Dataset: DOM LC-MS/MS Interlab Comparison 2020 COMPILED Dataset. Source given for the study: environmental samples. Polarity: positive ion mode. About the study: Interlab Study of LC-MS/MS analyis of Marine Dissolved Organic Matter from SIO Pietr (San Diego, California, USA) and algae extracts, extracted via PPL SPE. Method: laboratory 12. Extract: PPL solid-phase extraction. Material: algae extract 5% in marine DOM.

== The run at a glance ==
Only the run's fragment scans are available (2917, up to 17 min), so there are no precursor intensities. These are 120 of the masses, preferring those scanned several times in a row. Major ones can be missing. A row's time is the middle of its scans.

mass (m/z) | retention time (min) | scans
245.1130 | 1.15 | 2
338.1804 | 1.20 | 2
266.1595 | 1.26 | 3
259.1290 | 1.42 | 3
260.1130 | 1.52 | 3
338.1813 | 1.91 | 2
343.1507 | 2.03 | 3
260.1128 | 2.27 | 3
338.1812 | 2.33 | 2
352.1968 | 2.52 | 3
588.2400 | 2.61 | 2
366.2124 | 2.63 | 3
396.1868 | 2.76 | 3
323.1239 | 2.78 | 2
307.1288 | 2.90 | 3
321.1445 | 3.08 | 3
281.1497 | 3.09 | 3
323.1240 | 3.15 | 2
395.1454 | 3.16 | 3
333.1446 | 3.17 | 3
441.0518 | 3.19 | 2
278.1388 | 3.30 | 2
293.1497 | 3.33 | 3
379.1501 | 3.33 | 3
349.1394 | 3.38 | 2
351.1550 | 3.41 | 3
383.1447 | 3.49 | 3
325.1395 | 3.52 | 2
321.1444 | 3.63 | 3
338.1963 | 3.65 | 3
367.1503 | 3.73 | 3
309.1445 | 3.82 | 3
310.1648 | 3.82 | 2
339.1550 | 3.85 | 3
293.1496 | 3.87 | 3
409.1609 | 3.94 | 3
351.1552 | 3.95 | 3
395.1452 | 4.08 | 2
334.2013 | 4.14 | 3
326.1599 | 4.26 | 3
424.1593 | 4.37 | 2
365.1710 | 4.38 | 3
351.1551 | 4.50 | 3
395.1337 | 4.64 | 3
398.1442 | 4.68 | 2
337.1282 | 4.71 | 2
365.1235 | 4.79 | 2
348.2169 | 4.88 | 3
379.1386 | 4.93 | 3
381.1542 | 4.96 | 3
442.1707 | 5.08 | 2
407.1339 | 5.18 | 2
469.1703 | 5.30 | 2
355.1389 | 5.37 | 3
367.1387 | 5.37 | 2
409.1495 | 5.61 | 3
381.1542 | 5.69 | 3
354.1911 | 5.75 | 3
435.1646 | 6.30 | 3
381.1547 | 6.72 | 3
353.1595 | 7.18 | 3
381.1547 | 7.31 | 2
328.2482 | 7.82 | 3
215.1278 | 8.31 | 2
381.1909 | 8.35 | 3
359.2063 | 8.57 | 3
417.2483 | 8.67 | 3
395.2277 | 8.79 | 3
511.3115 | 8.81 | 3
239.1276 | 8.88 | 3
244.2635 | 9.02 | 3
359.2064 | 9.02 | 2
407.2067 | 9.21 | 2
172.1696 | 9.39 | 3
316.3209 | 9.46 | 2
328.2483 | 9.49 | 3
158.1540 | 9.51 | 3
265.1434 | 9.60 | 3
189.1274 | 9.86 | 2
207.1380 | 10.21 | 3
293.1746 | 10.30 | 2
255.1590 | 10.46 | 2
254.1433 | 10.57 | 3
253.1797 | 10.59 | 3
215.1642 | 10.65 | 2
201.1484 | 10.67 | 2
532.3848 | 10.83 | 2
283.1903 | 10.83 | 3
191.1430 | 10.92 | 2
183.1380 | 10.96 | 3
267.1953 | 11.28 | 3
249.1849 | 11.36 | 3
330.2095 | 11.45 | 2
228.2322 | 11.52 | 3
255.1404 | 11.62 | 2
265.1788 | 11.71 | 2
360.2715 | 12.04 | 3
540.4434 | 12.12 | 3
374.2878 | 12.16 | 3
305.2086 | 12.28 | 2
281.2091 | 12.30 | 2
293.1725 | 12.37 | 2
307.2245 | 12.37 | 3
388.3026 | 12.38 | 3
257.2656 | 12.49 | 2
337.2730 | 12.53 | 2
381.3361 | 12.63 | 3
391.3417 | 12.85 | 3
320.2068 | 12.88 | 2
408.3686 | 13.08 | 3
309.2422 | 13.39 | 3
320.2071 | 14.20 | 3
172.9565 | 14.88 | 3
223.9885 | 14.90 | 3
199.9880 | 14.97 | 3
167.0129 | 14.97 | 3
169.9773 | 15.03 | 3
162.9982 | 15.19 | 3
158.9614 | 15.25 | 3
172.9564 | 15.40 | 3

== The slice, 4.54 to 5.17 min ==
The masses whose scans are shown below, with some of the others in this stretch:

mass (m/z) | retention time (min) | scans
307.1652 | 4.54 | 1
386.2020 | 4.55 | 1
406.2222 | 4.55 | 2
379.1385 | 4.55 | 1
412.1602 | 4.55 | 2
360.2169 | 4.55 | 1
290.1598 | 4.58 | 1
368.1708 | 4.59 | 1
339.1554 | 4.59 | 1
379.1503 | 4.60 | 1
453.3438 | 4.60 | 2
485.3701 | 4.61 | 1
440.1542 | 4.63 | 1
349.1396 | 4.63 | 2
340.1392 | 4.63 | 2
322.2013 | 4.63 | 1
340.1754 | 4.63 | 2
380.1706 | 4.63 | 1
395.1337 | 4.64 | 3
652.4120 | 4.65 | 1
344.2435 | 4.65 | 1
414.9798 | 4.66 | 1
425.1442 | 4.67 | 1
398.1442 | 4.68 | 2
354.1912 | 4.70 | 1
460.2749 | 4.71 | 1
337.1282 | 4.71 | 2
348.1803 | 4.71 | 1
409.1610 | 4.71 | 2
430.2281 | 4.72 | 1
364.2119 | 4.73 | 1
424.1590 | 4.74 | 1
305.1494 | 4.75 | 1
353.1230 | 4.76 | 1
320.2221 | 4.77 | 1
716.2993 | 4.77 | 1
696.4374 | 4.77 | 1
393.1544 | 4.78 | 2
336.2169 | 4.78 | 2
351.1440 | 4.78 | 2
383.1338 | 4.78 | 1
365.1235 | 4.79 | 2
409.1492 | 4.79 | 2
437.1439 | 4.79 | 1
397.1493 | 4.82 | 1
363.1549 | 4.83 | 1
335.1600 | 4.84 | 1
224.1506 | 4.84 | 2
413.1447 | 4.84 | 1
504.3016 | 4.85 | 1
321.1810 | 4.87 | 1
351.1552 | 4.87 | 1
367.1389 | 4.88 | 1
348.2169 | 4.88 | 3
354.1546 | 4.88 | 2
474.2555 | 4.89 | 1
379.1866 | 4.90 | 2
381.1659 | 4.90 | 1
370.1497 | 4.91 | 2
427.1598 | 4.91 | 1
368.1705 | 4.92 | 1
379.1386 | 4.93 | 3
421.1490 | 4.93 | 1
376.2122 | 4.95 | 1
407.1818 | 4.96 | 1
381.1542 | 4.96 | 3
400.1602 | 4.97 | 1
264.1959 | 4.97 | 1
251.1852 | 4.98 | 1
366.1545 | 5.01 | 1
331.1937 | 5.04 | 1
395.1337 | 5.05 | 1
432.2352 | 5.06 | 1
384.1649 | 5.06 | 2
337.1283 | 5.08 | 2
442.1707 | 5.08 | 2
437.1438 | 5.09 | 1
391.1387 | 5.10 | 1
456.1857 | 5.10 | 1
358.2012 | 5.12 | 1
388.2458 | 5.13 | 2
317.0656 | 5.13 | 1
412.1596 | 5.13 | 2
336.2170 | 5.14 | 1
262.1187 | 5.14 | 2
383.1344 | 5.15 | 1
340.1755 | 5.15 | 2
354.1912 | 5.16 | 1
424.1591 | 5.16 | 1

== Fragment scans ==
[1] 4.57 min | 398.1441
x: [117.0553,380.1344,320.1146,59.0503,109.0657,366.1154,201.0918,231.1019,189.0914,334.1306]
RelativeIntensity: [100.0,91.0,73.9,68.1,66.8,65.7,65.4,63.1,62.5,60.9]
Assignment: Fragment formulas: 320.1146 C16H18NO6+, 201.0918 C13H13O2+, 189.0914 C12H13O2+, 117.0553 C5H9O3+, 109.0657 C7H9O+, 59.0503 C3H7O+. Composition C18H24NO9+; not identified further.

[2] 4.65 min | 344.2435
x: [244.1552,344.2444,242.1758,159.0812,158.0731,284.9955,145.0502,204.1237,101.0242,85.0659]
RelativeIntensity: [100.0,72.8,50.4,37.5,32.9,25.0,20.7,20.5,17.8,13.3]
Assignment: Fragments: 244.1552 C12H22NO4+, 159.0812 C11H11O+, 145.0502 C6H9O4+. Tentative composition C18H34NO5+.

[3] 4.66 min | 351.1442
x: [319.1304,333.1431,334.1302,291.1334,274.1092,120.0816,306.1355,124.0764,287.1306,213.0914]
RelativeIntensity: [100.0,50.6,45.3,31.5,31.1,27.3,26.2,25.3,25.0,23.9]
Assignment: Losses from the precursor: CH2O2 + H2O to 287.1306. Fragments with one fitting formula: 124.0764 C7H10NO+, 120.0816 C8H10N+. Commonly read as 120.0816 (phenylalanine immonium), though other structures fit.

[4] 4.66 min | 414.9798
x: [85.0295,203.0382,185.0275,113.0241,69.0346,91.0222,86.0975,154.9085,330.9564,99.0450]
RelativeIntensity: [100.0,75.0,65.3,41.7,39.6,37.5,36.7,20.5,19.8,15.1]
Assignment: Fragments with one fitting formula: 113.0241 C5H5O3+, 99.0450 C5H7O2+, 86.0975 C5H12N+, 85.0295 C4H5O2+. Commonly read as 86.0975 (leucine or isoleucine immonium), though other structures fit.

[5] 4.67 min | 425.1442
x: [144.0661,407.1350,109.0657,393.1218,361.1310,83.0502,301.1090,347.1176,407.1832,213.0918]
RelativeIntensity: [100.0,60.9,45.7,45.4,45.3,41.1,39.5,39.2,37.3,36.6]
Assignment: Losses from the precursor: CH4O to 393.1218, CH2O2 + H2O to 361.1310. Assigned product ions: 393.1218 C19H21O9+, 361.1310 C19H21O7+, 109.0657 C7H9O+, 83.0502 C5H7O+. Composition C20H25O10+; not identified further.

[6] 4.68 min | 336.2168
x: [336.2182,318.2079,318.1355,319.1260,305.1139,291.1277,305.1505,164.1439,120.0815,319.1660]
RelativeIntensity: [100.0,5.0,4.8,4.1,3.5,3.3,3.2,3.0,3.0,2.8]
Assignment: Losses from the precursor: H2O to 318.2079. Fragment formulas: 318.2079 C19H28NO3+, 164.1439 C11H18N+. Composition C19H30NO4+; not identified further.

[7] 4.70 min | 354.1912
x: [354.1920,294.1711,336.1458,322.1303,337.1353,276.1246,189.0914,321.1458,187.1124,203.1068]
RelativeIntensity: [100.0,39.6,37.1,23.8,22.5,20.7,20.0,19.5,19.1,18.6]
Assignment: Losses from the precursor: C2H4O2 to 294.1711. Peaks explained: 276.1246 C15H18NO4+, 189.0914 C12H13O2+. Tentative composition C18H28NO6+.

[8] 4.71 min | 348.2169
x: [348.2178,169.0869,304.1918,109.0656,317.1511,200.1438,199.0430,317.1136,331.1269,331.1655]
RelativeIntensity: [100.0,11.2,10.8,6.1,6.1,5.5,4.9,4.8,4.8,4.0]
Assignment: Composition C20H30NO4+; not identified further.

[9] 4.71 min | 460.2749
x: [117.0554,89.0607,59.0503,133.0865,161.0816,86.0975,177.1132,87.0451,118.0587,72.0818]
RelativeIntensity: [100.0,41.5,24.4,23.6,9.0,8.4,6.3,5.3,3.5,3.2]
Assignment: Fragments: 177.1132 C8H17O4+, 161.0816 C7H13O4+, 117.0554 C5H9O3+, 89.0607 C4H9O2+, 87.0451 C4H7O2+, 59.0503 C3H7O+. Likely COC(=O)COCCOCCOCCOCCOCCOCCOCCOCCO (C19H38O11, [M+NH4]+).
Chance of each structure for C19H38O11 [M+NH4]+:
COC(=O)COCCOCCOCCOCCOCCOCCOCCOCCO, p=71%
O=C(O)CCOCCOCCOCCOCCOCCOCCOCCOCCO, p=5%
not listed, p=24%

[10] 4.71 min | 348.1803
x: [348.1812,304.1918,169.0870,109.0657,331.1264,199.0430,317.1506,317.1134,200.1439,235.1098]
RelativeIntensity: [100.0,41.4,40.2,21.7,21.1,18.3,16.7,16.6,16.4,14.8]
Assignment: Losses from the precursor: CO2 to 304.1918. Peaks explained: 200.1439 C14H18N+, 169.0870 C9H13O3+, 109.0657 C7H9O+. Tentative composition C19H26NO5+.

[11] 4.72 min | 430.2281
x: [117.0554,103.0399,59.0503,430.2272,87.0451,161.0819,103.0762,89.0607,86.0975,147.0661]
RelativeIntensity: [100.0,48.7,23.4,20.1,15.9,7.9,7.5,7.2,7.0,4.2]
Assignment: Assigned product ions: 161.0819 C7H13O4+, 117.0554 C5H9O3+, 103.0762 C5H11O2+, 103.0399 C4H7O3+, 87.0451 C4H7O2+, 59.0503 C3H7O+. [M+NH4]+ of C17H32O11; best candidate, uncertain: COC(=O)COCCOCCOCCOCCOCCOCCOCC(=O)O.
Chance of each structure for C17H32O11 [M+NH4]+:
COC(=O)COCCOCCOCCOCCOCCOCCOCC(=O)O, p=53%
not listed, p=47%

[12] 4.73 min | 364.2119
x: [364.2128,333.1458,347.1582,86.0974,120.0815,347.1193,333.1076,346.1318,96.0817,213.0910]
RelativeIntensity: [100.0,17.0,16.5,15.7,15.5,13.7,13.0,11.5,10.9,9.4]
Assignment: Tentative composition C20H30NO5+.

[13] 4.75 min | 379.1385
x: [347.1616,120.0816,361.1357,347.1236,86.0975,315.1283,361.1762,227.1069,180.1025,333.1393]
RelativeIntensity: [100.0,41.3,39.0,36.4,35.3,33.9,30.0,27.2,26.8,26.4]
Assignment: Fragments with one fitting formula: 120.0816 C8H10N+, 86.0975 C5H12N+. Commonly read as 120.0816 (phenylalanine immonium), 86.0975 (leucine or isoleucine immonium), though other structures fit.

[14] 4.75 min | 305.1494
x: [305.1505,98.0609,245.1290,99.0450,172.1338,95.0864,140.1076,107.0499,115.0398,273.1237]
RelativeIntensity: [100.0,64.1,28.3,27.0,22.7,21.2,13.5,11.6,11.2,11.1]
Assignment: Assigned product ions: 99.0450 C5H7O2+, 98.0609 C5H8NO+, 95.0864 C7H11+. Composition C16H21N2O4+; not identified further.

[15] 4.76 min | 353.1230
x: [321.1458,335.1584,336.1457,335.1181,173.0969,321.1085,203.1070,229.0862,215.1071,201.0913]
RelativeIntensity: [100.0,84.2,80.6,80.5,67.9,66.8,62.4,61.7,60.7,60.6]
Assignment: Ion C17H21O8+, likely [M+H]+ of C17H20O8; structure open.

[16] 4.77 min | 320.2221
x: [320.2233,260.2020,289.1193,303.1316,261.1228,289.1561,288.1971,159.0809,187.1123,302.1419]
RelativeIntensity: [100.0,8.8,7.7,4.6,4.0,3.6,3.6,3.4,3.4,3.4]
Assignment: Losses from the precursor: CH4O to 288.1971, C2H4O2 to 260.2020. Fragments: 288.1971 C18H26NO2+, 260.2020 C17H26NO+, 187.1123 C13H15O+, 159.0809 C11H11O+. Tentative composition C19H30NO3+.

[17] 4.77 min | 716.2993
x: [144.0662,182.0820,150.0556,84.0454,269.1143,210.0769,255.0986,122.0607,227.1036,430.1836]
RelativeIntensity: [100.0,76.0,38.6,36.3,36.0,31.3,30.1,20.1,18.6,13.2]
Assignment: Assigned ions: 182.0820 C9H12NO3+, 150.0556 C8H8NO2+, 144.0662 C6H10NO3+, 84.0454 C4H6NO+. Tentative composition C30H46N5O15+.

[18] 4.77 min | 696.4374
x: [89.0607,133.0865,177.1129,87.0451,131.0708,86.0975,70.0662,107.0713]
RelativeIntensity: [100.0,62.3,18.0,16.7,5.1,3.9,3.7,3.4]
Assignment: Fragment formulas: 177.1129 C8H17O4+, 131.0708 C6H11O3+, 89.0607 C4H9O2+, 87.0451 C4H7O2+. Likely HO-PEG15-OH, OCCOCCOCCOCCOCCOCCOCCOCCOCCOCCOCCOCCOCCOCCOCCO (C30H62O16, [M+NH4]+). Likely class: Organooxygen compounds.
Chance of each structure for C30H62O16 [M+NH4]+:
HO-PEG15-OH, OCCOCCOCCOCCOCCOCCOCCOCCOCCOCCOCCOCCOCCOCCOCCO, p=87%
not listed, p=13%

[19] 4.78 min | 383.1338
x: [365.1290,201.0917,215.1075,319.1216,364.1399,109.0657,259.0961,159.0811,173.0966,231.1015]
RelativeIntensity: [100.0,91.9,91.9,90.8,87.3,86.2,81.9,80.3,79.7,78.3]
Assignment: Ion C18H23O9+, likely [M+H]+ of C18H22O9; structure open.

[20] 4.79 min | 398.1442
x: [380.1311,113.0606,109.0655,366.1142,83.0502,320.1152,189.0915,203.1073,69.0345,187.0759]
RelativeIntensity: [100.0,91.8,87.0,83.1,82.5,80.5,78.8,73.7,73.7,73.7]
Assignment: Fragment formulas: 320.1152 C16H18NO6+, 203.1073 C13H15O2+, 189.0915 C12H13O2+, 113.0606 C6H9O2+, 109.0655 C7H9O+, 83.0502 C5H7O+. Tentative composition C18H24NO9+.

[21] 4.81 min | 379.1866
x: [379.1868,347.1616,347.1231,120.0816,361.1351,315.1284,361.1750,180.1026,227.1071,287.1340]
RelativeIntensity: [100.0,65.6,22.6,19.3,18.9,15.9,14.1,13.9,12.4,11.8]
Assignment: Fragments with one fitting formula: 120.0816 C8H10N+. Commonly read as 120.0816 (phenylalanine immonium), though other structures fit.

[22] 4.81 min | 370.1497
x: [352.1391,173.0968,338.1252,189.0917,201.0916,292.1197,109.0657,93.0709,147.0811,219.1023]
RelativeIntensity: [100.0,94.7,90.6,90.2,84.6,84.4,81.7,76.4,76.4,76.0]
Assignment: Losses from the precursor: CH4O to 338.1252. Assigned ions: 338.1252 C16H20NO7+, 292.1197 C15H18NO5+, 201.0916 C13H13O2+, 189.0917 C12H13O2+, 173.0968 C12H13O+, 109.0657 C7H9O+. Composition C17H24NO8+; not identified further.

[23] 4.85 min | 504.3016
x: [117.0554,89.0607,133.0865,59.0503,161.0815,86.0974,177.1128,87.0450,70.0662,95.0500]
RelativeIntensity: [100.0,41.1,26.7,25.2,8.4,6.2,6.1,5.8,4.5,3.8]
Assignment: Peaks explained: 177.1128 C8H17O4+, 161.0815 C7H13O4+, 117.0554 C5H9O3+, 89.0607 C4H9O2+, 87.0450 C4H7O2+, 59.0503 C3H7O+. Likely COC(=O)COCCOCCOCCOCCOCCOCCOCCOCCOCCO (C21H42O12, [M+NH4]+).
Chance of each structure for C21H42O12 [M+NH4]+:
COC(=O)COCCOCCOCCOCCOCCOCCOCCOCCOCCO, p=75%
not listed, p=25%

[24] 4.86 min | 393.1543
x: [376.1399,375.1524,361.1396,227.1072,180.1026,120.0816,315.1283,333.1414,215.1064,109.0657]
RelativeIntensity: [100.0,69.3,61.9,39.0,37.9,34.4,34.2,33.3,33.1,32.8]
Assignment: Fragments with one fitting formula: 120.0816 C8H10N+, 109.0657 C7H9O+. Commonly read as 120.0816 (phenylalanine immonium), though other structures fit.

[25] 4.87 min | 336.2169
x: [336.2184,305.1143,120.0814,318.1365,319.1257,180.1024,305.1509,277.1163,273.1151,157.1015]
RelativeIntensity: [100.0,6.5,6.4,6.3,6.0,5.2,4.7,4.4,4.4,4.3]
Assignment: Assigned product ions: 180.1024 C10H14NO2+, 157.1015 C12H13+, 120.0814 C8H10N+. Composition C19H30NO4+; not identified further.

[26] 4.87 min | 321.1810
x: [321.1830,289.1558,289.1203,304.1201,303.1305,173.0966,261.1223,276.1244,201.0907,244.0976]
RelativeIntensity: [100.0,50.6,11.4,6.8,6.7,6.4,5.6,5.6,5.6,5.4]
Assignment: Losses from the precursor: CH4O to 289.1558, C2H7N to 276.1244.

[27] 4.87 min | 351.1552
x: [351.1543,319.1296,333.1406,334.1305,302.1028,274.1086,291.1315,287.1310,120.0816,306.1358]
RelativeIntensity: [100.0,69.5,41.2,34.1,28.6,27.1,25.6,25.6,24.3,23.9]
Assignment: Losses from the precursor: NH3 to 334.1305, CH3NO to 306.1358. Fragments with one fitting formula: 120.0816 C8H10N+. Commonly read as 120.0816 (phenylalanine immonium), though other structures fit.

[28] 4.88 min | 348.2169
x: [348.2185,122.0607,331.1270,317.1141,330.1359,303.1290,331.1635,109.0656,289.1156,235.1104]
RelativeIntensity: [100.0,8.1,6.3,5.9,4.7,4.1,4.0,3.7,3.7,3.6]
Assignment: Composition C20H30NO4+; not identified further.

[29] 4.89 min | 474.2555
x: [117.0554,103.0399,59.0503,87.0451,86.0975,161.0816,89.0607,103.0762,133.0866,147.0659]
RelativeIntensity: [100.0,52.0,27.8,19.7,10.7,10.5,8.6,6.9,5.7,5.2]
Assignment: Fragments with one fitting formula: 117.0554 C5H9O3+, 103.0399 C4H7O3+, 89.0607 C4H9O2+, 87.0451 C4H7O2+, 86.0975 C5H12N+. Formula candidates: C19H40NO12+ 0.21.

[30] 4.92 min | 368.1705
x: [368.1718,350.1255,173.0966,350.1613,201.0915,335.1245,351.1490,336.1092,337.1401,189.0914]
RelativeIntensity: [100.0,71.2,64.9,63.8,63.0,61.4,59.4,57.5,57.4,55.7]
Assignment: Composition C18H26NO7+; not identified further.

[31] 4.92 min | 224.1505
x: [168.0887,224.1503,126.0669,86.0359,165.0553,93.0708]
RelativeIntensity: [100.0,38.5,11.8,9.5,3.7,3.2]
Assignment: Peaks explained: 168.0887 C6H10N5O+, 126.0669 C5H8N3O+. Ion C10H18N5O+, likely [M+H]+ of C10H17N5O; structure open.
Chance of each structure for C10H17N5O [M+H]+:
CC(C)(C)Nc1nc(NC2CC2)nc(=O)[nH]1, p=49%
C=CCOc1nc(N)nc(NC(C)(C)C)n1 (in silico), p=4%
not listed, p=47%

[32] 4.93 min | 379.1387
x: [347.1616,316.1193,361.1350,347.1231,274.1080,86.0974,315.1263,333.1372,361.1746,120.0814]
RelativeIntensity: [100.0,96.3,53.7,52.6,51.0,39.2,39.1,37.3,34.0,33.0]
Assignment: Fragments with one fitting formula: 120.0814 C8H10N+, 86.0974 C5H12N+. Commonly read as 120.0814 (phenylalanine immonium), 86.0974 (leucine or isoleucine immonium), though other structures fit.

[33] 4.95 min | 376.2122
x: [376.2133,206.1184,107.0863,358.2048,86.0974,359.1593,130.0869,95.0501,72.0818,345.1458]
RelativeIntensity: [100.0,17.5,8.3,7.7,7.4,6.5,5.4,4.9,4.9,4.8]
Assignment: Assigned ions: 358.2048 C21H28NO4+, 206.1184 C12H16NO2+, 107.0863 C8H11+, 86.0974 C5H12N+. Tentative composition C21H30NO5+.

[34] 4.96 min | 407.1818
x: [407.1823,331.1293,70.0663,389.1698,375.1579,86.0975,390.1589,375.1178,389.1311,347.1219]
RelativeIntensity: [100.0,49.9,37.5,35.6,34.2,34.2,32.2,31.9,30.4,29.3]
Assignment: Losses from the precursor: NH3 to 390.1589, CH4O to 375.1579. Tentative composition C20H27N2O7+. This ion alone may not settle the call.

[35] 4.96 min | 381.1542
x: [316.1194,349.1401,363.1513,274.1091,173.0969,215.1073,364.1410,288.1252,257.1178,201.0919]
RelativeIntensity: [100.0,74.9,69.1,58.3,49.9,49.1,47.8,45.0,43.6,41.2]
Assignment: Losses from the precursor: C6H12O6 to 201.0919. Fragment formulas: 215.1073 C14H15O2+, 201.0919 C13H13O2+, 173.0969 C12H13O+. Ion C19H25O8+, likely [M+H]+ of C19H24O8; structure open.

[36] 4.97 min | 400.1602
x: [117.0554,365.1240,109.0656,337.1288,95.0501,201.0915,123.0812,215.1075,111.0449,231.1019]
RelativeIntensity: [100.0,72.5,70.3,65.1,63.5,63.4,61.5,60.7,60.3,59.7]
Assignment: Assigned product ions: 201.0915 C13H13O2+, 117.0554 C5H9O3+, 109.0656 C7H9O+, 95.0501 C6H7O+. Composition C18H26NO9+; not identified further.

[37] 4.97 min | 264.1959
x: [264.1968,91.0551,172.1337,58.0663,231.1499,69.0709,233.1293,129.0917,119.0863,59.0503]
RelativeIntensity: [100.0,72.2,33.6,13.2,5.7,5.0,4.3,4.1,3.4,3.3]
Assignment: Assigned product ions: 172.1337 C9H18NO2+, 129.0917 C7H13O2+, 119.0863 C9H11+, 91.0551 C7H7+, 69.0709 C5H9+, 58.0663 C3H8N+. Ion C16H26NO2+, likely [M]+ of C16H26NO2; structure open.

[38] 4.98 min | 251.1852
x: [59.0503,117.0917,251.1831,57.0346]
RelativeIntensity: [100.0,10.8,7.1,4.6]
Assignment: Fragments: 117.0917 C6H13O2+, 59.0503 C3H7O+, 57.0346 C3H5O+. [M+H]+ of C12H26O5; best candidate, uncertain: Tetrapropylene glycol, CC(O)COC(C)COC(C)COC(C)CO.
Chance of each structure for C12H26O5 [M+H]+:
Tetrapropylene glycol, CC(O)COC(C)COC(C)COC(C)CO, p=53%
CC(O)COCC(C)OC(C)COCC(C)O, p=7%
1-[2-[2-(2-hydroxypropoxy)propoxy]propoxy]propan-2-ol, CC(O)COCC(C)OCC(C)OCC(C)O, p=6%
3-[3-[3-(3-hydroxypropoxy)propoxy]propoxy]propan-1-ol, OCCCOCCCOCCCOCCCO, p=4%
not listed, p=30%

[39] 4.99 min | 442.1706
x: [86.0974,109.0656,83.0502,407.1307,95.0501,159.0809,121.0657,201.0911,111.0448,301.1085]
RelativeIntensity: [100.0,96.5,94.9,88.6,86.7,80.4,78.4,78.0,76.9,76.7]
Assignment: Fragment formulas: 109.0656 C7H9O+, 83.0502 C5H7O+. Tentative composition C20H28NO10+.

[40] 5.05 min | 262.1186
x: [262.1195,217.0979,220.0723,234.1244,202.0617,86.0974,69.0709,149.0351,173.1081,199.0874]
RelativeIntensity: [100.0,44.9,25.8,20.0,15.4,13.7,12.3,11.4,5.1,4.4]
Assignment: Losses from the precursor: CO to 234.1244, C3H6 to 220.0723, CH3NO to 217.0979. Peaks explained: 234.1244 C12H16N3O2+, 220.0723 C10H10N3O3+, 217.0979 C12H13N2O2+, 202.0617 C10H8N3O2+, 86.0974 C5H12N+, 69.0709 C5H9+. Likely Imazapyr, CC(C)C1(C)NC(c2ncccc2C(=O)O)=NC1=O (C13H15N3O3, [M+H]+).
Chance of each structure for C13H15N3O3 [M+H]+:
Imazapyr, CC(C)C1(C)NC(c2ncccc2C(=O)O)=NC1=O, p=85%
not listed, p=15%

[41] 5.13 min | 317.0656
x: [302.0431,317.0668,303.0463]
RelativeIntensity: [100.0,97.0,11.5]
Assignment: Composition C16H13O7+; not identified further.

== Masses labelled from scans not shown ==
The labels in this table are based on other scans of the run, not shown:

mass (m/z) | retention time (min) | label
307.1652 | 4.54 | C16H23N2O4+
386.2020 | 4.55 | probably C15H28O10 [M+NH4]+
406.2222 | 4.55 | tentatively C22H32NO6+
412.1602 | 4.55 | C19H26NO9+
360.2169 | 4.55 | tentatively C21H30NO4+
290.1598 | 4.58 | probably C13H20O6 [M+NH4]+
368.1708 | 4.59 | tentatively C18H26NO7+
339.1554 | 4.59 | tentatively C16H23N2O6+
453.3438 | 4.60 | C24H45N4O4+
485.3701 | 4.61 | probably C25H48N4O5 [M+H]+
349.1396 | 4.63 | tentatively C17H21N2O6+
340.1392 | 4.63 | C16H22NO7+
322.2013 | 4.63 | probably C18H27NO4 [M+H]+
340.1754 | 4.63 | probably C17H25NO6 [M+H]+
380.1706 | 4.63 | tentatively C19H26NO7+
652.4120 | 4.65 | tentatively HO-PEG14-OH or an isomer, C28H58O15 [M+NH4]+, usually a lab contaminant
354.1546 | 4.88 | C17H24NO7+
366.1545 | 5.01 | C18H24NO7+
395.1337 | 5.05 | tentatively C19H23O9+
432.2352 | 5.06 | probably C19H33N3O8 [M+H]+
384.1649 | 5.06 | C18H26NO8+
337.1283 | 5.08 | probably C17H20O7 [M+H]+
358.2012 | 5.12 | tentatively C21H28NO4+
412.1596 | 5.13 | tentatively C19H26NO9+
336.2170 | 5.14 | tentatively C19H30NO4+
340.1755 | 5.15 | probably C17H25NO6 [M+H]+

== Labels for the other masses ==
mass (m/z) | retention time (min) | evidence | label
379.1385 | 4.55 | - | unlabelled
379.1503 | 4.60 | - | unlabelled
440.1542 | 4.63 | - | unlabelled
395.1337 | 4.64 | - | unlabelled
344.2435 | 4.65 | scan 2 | tentatively C18H34NO5+
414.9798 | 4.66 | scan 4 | unlabelled
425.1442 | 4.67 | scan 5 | C20H25O10+
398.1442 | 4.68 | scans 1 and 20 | C18H24NO9+
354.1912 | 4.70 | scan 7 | tentatively C18H28NO6+
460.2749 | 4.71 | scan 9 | likely COC(=O)COCCOCCOCCOCCOCCOCCOCCOCCO, C19H38O11 [M+NH4]+, usually a lab contaminant
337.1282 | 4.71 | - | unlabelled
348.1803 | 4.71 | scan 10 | tentatively C19H26NO5+
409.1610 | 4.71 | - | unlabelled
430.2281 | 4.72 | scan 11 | tentatively COC(=O)COCCOCCOCCOCCOCCOCCOCC(=O)O, C17H32O11 [M+NH4]+, usually a lab contaminant
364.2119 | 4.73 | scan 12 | tentatively C20H30NO5+
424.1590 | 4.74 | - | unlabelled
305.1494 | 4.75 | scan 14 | C16H21N2O4+
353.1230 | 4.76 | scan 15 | probably C17H20O8 [M+H]+
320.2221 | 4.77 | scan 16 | tentatively C19H30NO3+
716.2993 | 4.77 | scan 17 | tentatively C30H46N5O15+
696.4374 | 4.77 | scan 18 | likely HO-PEG15-OH, C30H62O16 [M+NH4]+, usually a lab contaminant
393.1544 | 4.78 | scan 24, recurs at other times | unlabelled (perhaps background, or a peak's tail)
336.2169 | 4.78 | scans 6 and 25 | probably C19H30NO4+
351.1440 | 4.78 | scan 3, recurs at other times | unlabelled (perhaps background, or a peak's tail)
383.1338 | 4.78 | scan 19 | probably C18H22O9 [M+H]+
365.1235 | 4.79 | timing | probably [M+H-H2O]+ of the molecule that gives 383.1338 (C18H22O9)
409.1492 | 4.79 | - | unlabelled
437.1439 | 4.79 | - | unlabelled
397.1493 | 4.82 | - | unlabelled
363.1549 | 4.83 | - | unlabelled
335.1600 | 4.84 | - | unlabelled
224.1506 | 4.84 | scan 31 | probably C10H17N5O [M+H]+
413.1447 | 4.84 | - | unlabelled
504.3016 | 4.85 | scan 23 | likely COC(=O)COCCOCCOCCOCCOCCOCCOCCOCCOCCO, C21H42O12 [M+NH4]+, usually a lab contaminant
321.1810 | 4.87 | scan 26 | unlabelled
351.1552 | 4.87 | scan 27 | unlabelled
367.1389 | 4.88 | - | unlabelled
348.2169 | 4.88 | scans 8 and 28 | probably C20H30NO4+
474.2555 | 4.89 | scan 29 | unlabelled
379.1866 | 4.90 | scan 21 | unlabelled
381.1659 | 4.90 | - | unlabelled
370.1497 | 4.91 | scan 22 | C17H24NO8+
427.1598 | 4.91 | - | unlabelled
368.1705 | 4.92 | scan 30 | C18H26NO7+
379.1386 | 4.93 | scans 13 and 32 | unlabelled
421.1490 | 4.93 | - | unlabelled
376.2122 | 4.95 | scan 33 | tentatively C21H30NO5+
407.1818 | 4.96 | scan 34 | tentatively C20H27N2O7+
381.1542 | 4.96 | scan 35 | probably C19H24O8 [M+H]+
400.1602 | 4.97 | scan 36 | C18H26NO9+
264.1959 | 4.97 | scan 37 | probably C16H26NO2 [M]+
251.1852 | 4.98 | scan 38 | tentatively Tetrapropylene glycol, C12H26O5 [M+H]+, usually a lab contaminant
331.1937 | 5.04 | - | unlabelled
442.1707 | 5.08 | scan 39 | tentatively C20H28NO10+
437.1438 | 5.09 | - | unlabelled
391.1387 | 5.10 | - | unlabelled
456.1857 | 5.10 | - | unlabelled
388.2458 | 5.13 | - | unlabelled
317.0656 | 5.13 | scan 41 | probably C16H13O7+
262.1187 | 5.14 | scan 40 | likely Imazapyr, C13H15N3O3 [M+H]+
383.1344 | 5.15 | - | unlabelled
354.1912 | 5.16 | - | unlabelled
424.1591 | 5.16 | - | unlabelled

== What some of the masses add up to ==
- At 4.78 min, 2 masses probably come from one molecule, C18H22O9: 383.1338 [M+H]+ and 365.1235 [M+H-H2O]+.